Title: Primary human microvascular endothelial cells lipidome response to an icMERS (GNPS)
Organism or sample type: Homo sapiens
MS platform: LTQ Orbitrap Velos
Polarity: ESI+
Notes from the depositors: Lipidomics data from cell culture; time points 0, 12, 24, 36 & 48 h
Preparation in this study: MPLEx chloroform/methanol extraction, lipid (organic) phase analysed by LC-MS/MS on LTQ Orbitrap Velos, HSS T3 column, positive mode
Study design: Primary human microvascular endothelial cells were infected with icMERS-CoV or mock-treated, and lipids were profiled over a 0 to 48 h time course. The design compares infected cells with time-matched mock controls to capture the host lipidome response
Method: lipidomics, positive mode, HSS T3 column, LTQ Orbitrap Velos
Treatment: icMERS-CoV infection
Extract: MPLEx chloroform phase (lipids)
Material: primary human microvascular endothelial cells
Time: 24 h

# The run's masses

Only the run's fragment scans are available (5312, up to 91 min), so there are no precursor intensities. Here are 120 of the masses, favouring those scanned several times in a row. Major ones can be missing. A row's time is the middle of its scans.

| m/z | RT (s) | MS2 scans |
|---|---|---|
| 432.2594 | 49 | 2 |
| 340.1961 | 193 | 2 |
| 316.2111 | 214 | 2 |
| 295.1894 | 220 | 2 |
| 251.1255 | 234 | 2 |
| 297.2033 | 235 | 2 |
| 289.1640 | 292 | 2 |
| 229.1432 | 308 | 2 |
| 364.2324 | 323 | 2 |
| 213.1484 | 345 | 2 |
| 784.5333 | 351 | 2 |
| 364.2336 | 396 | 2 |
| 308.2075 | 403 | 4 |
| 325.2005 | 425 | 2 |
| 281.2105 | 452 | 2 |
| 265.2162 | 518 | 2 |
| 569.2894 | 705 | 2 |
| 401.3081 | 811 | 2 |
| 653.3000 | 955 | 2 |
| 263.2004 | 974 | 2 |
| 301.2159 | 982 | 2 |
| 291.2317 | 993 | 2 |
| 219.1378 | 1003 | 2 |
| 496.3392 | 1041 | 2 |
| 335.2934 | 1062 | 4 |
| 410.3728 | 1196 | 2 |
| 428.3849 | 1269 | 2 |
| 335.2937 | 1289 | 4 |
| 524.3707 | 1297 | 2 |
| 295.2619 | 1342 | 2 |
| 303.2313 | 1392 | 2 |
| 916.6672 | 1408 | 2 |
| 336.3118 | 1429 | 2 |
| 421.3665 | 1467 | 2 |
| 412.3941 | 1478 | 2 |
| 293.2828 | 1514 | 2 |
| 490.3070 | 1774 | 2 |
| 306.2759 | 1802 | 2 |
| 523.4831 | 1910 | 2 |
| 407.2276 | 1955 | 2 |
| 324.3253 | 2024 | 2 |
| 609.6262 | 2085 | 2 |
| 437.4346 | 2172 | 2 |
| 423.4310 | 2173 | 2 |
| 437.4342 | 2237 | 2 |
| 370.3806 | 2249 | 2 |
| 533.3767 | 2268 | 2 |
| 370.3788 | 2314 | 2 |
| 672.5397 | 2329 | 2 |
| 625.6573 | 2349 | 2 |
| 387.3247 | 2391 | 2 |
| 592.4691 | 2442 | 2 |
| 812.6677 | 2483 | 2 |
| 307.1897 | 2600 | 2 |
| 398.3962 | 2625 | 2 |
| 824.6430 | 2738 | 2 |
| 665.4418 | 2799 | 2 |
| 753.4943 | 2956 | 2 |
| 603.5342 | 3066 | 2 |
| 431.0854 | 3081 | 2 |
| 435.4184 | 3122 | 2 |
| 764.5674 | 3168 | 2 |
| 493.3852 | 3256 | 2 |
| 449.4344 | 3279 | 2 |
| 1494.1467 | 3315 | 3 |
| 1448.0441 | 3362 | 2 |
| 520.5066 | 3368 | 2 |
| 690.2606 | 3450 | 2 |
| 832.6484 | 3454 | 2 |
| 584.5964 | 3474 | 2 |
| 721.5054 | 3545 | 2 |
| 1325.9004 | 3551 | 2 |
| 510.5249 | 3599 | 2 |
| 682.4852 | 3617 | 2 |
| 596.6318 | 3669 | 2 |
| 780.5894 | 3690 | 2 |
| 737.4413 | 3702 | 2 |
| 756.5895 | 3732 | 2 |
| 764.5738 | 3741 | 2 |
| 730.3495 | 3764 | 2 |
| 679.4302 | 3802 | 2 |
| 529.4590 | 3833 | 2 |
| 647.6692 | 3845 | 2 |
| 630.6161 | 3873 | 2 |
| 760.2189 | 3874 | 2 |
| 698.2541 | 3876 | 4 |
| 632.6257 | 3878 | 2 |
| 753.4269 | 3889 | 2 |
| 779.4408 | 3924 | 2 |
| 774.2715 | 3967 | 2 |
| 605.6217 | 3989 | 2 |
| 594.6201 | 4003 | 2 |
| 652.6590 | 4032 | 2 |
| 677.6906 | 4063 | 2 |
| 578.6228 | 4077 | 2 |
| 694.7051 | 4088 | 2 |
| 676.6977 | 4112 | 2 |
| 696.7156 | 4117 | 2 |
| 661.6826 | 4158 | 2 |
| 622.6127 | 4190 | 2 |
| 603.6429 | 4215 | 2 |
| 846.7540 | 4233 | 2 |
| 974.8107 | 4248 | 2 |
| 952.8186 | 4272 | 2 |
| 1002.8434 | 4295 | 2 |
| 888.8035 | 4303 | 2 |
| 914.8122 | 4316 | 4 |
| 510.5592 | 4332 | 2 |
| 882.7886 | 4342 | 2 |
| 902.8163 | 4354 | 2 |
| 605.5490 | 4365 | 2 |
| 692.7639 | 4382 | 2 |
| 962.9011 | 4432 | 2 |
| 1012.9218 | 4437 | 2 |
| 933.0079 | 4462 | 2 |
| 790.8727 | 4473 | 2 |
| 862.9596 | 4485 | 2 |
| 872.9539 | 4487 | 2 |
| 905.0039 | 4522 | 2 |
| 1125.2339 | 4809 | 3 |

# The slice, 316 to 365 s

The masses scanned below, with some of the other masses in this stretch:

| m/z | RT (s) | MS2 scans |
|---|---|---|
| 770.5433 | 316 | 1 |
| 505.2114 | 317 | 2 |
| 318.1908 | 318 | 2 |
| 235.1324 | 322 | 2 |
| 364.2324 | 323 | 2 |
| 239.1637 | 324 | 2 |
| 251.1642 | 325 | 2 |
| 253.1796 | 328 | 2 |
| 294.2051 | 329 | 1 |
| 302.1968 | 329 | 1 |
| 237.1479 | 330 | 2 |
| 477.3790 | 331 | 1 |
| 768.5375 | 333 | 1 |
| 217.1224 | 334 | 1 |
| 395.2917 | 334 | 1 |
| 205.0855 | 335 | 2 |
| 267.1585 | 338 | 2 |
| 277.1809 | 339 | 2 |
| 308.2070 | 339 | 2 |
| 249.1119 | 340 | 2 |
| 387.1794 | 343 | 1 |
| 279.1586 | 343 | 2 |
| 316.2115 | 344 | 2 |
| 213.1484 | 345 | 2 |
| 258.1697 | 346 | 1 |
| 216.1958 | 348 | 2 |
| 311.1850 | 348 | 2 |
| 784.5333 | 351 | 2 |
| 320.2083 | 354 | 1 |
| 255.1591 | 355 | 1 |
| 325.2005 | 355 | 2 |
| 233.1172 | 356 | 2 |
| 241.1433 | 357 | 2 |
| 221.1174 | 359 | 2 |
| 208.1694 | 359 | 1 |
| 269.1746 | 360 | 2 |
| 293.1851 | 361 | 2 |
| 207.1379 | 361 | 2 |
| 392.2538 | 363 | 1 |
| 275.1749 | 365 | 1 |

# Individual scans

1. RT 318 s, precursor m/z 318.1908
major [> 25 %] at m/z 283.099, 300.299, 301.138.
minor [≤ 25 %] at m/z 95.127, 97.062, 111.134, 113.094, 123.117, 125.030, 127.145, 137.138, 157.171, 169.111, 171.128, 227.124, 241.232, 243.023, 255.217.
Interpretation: The ion is C15H28NO6+. A better scan would help confirm this. Much of the strong signal is not assigned to this ion.

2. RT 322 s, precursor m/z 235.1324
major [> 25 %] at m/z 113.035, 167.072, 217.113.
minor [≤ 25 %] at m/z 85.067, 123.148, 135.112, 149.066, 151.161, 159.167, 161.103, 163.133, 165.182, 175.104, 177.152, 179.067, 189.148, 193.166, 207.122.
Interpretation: Tentative composition C14H19O3+. A better scan would help confirm this. Much of the strong signal is not assigned to this ion.

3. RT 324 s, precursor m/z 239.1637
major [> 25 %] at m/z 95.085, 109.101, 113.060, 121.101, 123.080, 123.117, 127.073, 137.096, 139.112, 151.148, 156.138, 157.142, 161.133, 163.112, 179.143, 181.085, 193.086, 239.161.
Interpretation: Losses from the precursor: C2H4O2 to 179.143. By mass alone: 163.112 C11H15O+, 161.133 C12H17+, 151.148 C11H19+, 139.112 C9H15O+, 137.096 C9H13O+, 123.117 C9H15+, 123.080 C8H11O+, 121.101 C9H13+, 113.060 C6H9O2+, 109.101 C8H13+, 95.085 C7H11+.

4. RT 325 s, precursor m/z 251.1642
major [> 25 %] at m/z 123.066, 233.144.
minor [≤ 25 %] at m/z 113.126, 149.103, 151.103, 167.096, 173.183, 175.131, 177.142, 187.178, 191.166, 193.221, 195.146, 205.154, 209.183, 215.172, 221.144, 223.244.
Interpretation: The ion is C15H23O3+. A better scan would help confirm this. Much of the strong signal is not assigned to this ion.

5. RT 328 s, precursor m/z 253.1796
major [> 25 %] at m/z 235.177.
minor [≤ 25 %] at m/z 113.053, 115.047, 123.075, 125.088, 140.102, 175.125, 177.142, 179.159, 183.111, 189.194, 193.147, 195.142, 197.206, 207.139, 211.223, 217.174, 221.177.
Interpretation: The ion is C15H25O3+. A better scan would help confirm this. Much of the strong signal is not assigned to this ion.

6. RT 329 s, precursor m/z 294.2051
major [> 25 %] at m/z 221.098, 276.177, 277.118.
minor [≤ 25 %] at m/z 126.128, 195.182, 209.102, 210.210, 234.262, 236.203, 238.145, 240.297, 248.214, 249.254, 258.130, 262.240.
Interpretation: Tentative composition C17H28NO3+. A better scan would help confirm this. Much of the strong signal is not assigned to this ion.

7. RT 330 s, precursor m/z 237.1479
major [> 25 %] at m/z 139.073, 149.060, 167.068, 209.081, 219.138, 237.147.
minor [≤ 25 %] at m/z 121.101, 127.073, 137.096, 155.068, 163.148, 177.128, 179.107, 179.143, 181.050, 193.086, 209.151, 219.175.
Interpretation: Likely formula C14H20O3 ([M+H]+, ion C14H21O3+).

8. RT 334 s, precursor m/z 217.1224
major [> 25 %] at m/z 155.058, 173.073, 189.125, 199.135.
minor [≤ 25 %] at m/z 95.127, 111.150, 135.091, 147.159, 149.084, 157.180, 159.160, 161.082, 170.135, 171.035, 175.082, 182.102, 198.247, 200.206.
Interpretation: The ion is C14H17O2+. A better scan would help confirm this. Much of the strong signal is not assigned to this ion.

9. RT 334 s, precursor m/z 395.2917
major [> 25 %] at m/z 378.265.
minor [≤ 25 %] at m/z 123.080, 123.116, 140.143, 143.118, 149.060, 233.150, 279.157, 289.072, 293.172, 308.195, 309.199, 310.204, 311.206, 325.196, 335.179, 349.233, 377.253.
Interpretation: Candidate ion formulas, none certain: C22H39N2O4+, score 0.64. If right, neutral C22H38N2O4, [M+H]+. Under C22H39N2O4+: assigned product ions: 378.265 C22H36NO4+, 140.143 C9H18N+. Losses from the precursor: NH3 to 378.265.

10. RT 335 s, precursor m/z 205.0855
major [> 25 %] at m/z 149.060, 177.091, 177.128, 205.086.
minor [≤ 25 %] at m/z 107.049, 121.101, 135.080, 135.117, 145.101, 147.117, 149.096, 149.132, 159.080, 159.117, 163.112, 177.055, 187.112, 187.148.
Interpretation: Tentative composition C12H13O3+. Confidence 0.71.
Fragment ions:
205.086 precursor
177.091 C11H13O2+ loss of CO
177.055 C10H9O3+ loss of C2H4
159.080 C11H11O+ loss of CH2O2
149.096 C10H13O+ loss of C2O2
149.060 C9H9O2+ loss of C3H4O
135.080 C9H11O+ loss of C3H2O2
121.101 C9H13+ loss of C3O3
107.049 C7H7O+ loss of C5H6O2

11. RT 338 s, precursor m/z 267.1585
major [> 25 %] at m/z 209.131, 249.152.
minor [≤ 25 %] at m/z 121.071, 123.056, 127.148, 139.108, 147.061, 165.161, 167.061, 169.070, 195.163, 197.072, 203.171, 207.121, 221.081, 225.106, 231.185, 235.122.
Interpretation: Tentative composition C15H23O4+. Much of the strong signal is not assigned to this ion.

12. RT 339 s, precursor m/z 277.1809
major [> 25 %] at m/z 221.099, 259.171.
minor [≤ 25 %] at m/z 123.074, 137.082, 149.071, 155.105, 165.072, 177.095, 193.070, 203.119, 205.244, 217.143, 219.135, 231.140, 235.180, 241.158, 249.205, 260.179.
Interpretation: The ion is C17H25O3+. A better scan would help confirm this. Much of the strong signal is not assigned to this ion.

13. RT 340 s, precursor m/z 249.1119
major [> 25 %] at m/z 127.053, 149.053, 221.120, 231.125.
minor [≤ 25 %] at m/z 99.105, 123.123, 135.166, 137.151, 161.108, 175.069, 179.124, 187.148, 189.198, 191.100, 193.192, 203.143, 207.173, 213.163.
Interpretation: The ion is C14H17O4+. A better scan would help confirm this. Much of the strong signal is not assigned to this ion.

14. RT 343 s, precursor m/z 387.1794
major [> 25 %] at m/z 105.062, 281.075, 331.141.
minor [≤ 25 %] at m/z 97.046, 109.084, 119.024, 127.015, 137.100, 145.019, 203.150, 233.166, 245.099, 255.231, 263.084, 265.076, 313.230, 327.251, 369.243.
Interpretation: Tentative composition C22H27O6+. A better scan would help confirm this. Much of the strong signal is not assigned to this ion.

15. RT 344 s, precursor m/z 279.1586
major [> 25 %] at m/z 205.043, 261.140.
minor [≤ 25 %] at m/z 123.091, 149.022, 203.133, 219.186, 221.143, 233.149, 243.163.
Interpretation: The ion is C16H23O4+. A better scan would help confirm this. Much of the strong signal is not assigned to this ion.

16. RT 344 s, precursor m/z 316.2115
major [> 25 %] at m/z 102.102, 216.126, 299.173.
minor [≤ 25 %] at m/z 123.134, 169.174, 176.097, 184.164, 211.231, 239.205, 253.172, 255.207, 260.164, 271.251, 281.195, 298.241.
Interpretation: The ion is C16H30NO5+. A better scan would help confirm this. Much of the strong signal is not assigned to this ion.

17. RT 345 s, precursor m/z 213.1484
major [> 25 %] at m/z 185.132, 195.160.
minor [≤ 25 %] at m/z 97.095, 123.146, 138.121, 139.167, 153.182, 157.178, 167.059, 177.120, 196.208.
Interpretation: The ion is C12H21O3+. A better scan would help confirm this. Much of the strong signal is not assigned to this ion.

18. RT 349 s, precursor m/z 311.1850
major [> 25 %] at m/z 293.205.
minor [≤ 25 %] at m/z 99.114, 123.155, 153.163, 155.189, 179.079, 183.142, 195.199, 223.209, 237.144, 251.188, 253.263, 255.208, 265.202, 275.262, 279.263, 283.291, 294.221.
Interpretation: Tentative composition C17H27O5+. This spectrum alone may not be enough to confirm it. Much of the strong signal is not assigned to this ion.

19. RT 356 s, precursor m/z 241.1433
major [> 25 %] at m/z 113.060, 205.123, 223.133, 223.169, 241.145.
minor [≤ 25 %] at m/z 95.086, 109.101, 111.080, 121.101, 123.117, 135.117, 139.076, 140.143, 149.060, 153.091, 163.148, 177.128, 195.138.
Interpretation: Likely formula C13H20O4 ([M+H]+, ion C13H21O4+). Confidence 0.94.
Fragment ions:
241.145 precursor
223.133 C13H19O3+ loss of H2O
205.123 C13H17O2+ loss of 2 H2O
195.138 C12H19O2+ loss of CH2O2
177.128 C12H17O+ loss of CH2O2 + H2O
163.148 C12H19+ loss of CH2O4
153.091 C9H13O2+ loss of C4H8O2
139.076 C8H11O2+
135.117 C10H15+
123.117 C9H15+
121.101 C9H13+
113.060 C6H9O2+
111.080 C7H11O+
109.101 C8H13+
95.086 C7H11+

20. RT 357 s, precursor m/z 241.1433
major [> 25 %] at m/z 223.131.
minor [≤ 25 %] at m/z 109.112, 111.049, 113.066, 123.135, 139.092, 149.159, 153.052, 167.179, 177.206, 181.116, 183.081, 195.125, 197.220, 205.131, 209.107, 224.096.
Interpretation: The ion is C13H21O4+. A better scan would help confirm this.

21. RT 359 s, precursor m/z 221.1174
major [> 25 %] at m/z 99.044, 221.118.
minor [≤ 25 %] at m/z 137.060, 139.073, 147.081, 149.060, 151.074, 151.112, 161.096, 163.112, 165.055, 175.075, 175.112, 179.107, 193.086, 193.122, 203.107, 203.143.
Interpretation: The ion is C13H17O3+. Confidence 1.00.
Fragment ions:
221.118 precursor
203.107 C13H15O2+ loss of H2O
193.122 C12H17O2+ loss of CO
193.086 C11H13O3+ loss of C2H4
179.107 C11H15O2+ loss of C2H2O
175.112 C12H15O+ loss of CH2O2
175.075 C11H11O2+ loss of C2H6O
165.055 C9H9O3+ loss of C4H8
163.112 C11H15O+ loss of C2H2O2
161.096 C11H13O+ loss of C2H4O2
151.112 C10H15O+ loss of C3H2O2
149.060 C9H9O2+ loss of C4H8O
147.081 C10H11O+ loss of C3H6O2
137.060 C8H9O2+ loss of C5H8O
99.044 C5H7O2+

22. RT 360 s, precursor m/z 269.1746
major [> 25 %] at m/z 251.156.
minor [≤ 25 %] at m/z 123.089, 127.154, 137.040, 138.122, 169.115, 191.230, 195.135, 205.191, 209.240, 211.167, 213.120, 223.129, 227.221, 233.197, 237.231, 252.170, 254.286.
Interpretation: The ion is C15H25O4+. A better scan would help confirm this. Much of the strong signal is not assigned to this ion.

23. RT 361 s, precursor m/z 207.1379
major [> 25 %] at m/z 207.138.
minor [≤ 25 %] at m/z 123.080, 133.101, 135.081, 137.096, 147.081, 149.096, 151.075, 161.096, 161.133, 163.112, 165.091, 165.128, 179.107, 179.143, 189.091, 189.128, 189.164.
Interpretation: Likely formula C13H18O2 ([M+H]+, ion C13H19O2+). Confidence 0.73.
Fragment ions:
207.138 precursor
189.128 C13H17O+ loss of H2O
179.143 C12H19O+ loss of CO
179.107 C11H15O2+ loss of C2H4
165.128 C11H17O+ loss of C2H2O
165.091 C10H13O2+ loss of C3H6
163.112 C11H15O+ loss of C2H4O
161.133 C12H17+ loss of CH2O2
161.096 C11H13O+ loss of C2H6O
151.075 C9H11O2+ loss of C4H8
149.096 C10H13O+ loss of C3H6O
147.081 C10H11O+ loss of C3H8O
137.096 C9H13O+ loss of C4H6O
135.081 C9H11O+ loss of C4H8O
133.101 C10H13+ loss of C3H6O2
123.080 C8H11O+ loss of C5H8O

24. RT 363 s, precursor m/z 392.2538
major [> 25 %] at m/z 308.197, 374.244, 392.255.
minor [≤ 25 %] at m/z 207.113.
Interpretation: Likely formula C21H33N3O4 ([M+H]+, ion C21H34N3O4+). Confidence 0.99. Class: Benzene and substituted derivatives.
Fragment ions:
392.255 precursor
374.244 C21H32N3O3+ loss of H2O
308.197 C16H26N3O3+ loss of C5H8O
Possible structures for C21H33N3O4 [M+H]+ (probability):
CC(C)(C)C(=O)Nc1cc(NC(=O)C(C)(C)C)c(O)c(NC(=O)C(C)(C)C)c1 (in silico), p=0.04
CC(C)CC(=O)Nc1cc(NC(=O)CC(C)C)c(O)c(NC(=O)CC(C)C)c1 (in silico), p=0.04
CCCCC(=O)Nc1cc(NC(=O)CCCC)c(O)c(NC(=O)CCCC)c1 (in silico), p=0.03
not listed, p=0.89

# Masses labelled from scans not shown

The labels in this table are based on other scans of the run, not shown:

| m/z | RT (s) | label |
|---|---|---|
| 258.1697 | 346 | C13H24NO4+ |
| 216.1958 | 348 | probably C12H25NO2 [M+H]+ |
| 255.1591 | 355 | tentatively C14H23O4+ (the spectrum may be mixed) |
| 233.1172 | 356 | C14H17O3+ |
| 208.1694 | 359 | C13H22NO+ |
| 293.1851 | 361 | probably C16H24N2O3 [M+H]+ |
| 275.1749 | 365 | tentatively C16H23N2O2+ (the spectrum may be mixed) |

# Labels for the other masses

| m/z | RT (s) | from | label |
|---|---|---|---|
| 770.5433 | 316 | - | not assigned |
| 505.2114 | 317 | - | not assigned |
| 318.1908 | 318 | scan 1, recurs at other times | probably C15H28NO6+ (the spectrum may be mixed) (perhaps background, or a peak's tail) |
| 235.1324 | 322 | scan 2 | tentatively C14H19O3+ (the spectrum may be mixed) |
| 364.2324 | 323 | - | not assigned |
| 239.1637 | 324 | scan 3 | not assigned |
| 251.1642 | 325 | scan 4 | probably C15H23O3+ (the spectrum may be mixed) |
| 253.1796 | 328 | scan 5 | probably C15H25O3+ (the spectrum may be mixed) |
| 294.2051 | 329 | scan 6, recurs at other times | tentatively C17H28NO3+ (the spectrum may be mixed) (perhaps background, or a peak's tail) |
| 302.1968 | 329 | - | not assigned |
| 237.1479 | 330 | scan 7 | probably C14H20O3 [M+H]+ |
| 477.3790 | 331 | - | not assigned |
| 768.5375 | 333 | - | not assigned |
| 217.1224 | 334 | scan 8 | probably C14H17O2+ (the spectrum may be mixed) |
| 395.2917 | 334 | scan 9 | not assigned |
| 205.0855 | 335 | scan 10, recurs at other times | tentatively C12H13O3+ (perhaps background, or a peak's tail) |
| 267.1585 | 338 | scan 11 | tentatively C15H23O4+ (the spectrum may be mixed) |
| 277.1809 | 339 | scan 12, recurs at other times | probably C17H25O3+ (the spectrum may be mixed) (perhaps background, or a peak's tail) |
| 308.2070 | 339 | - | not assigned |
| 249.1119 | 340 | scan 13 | probably C14H17O4+ (the spectrum may be mixed) |
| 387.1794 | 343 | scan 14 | tentatively C22H27O6+ (the spectrum may be mixed) |
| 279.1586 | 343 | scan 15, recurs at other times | probably C16H23O4+ (the spectrum may be mixed) (perhaps background, or a peak's tail) |
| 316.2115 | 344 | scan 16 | probably C16H30NO5+ (the spectrum may be mixed) |
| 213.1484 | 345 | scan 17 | probably C12H21O3+ (the spectrum may be mixed) |
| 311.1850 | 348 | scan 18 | tentatively C17H27O5+ (the spectrum may be mixed) |
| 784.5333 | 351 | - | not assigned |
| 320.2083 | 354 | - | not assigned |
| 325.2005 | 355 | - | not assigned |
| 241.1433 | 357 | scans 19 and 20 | probably C13H20O4 [M+H]+ |
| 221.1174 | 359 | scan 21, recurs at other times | C13H17O3+ (perhaps background, or a peak's tail) |
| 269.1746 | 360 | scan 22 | probably C15H25O4+ (the spectrum may be mixed) |
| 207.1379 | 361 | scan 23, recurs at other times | probably C13H18O2 [M+H]+ (perhaps background, or a peak's tail) |
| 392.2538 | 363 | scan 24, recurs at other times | probably C21H33N3O4 [M+H]+ (perhaps background, or a peak's tail) |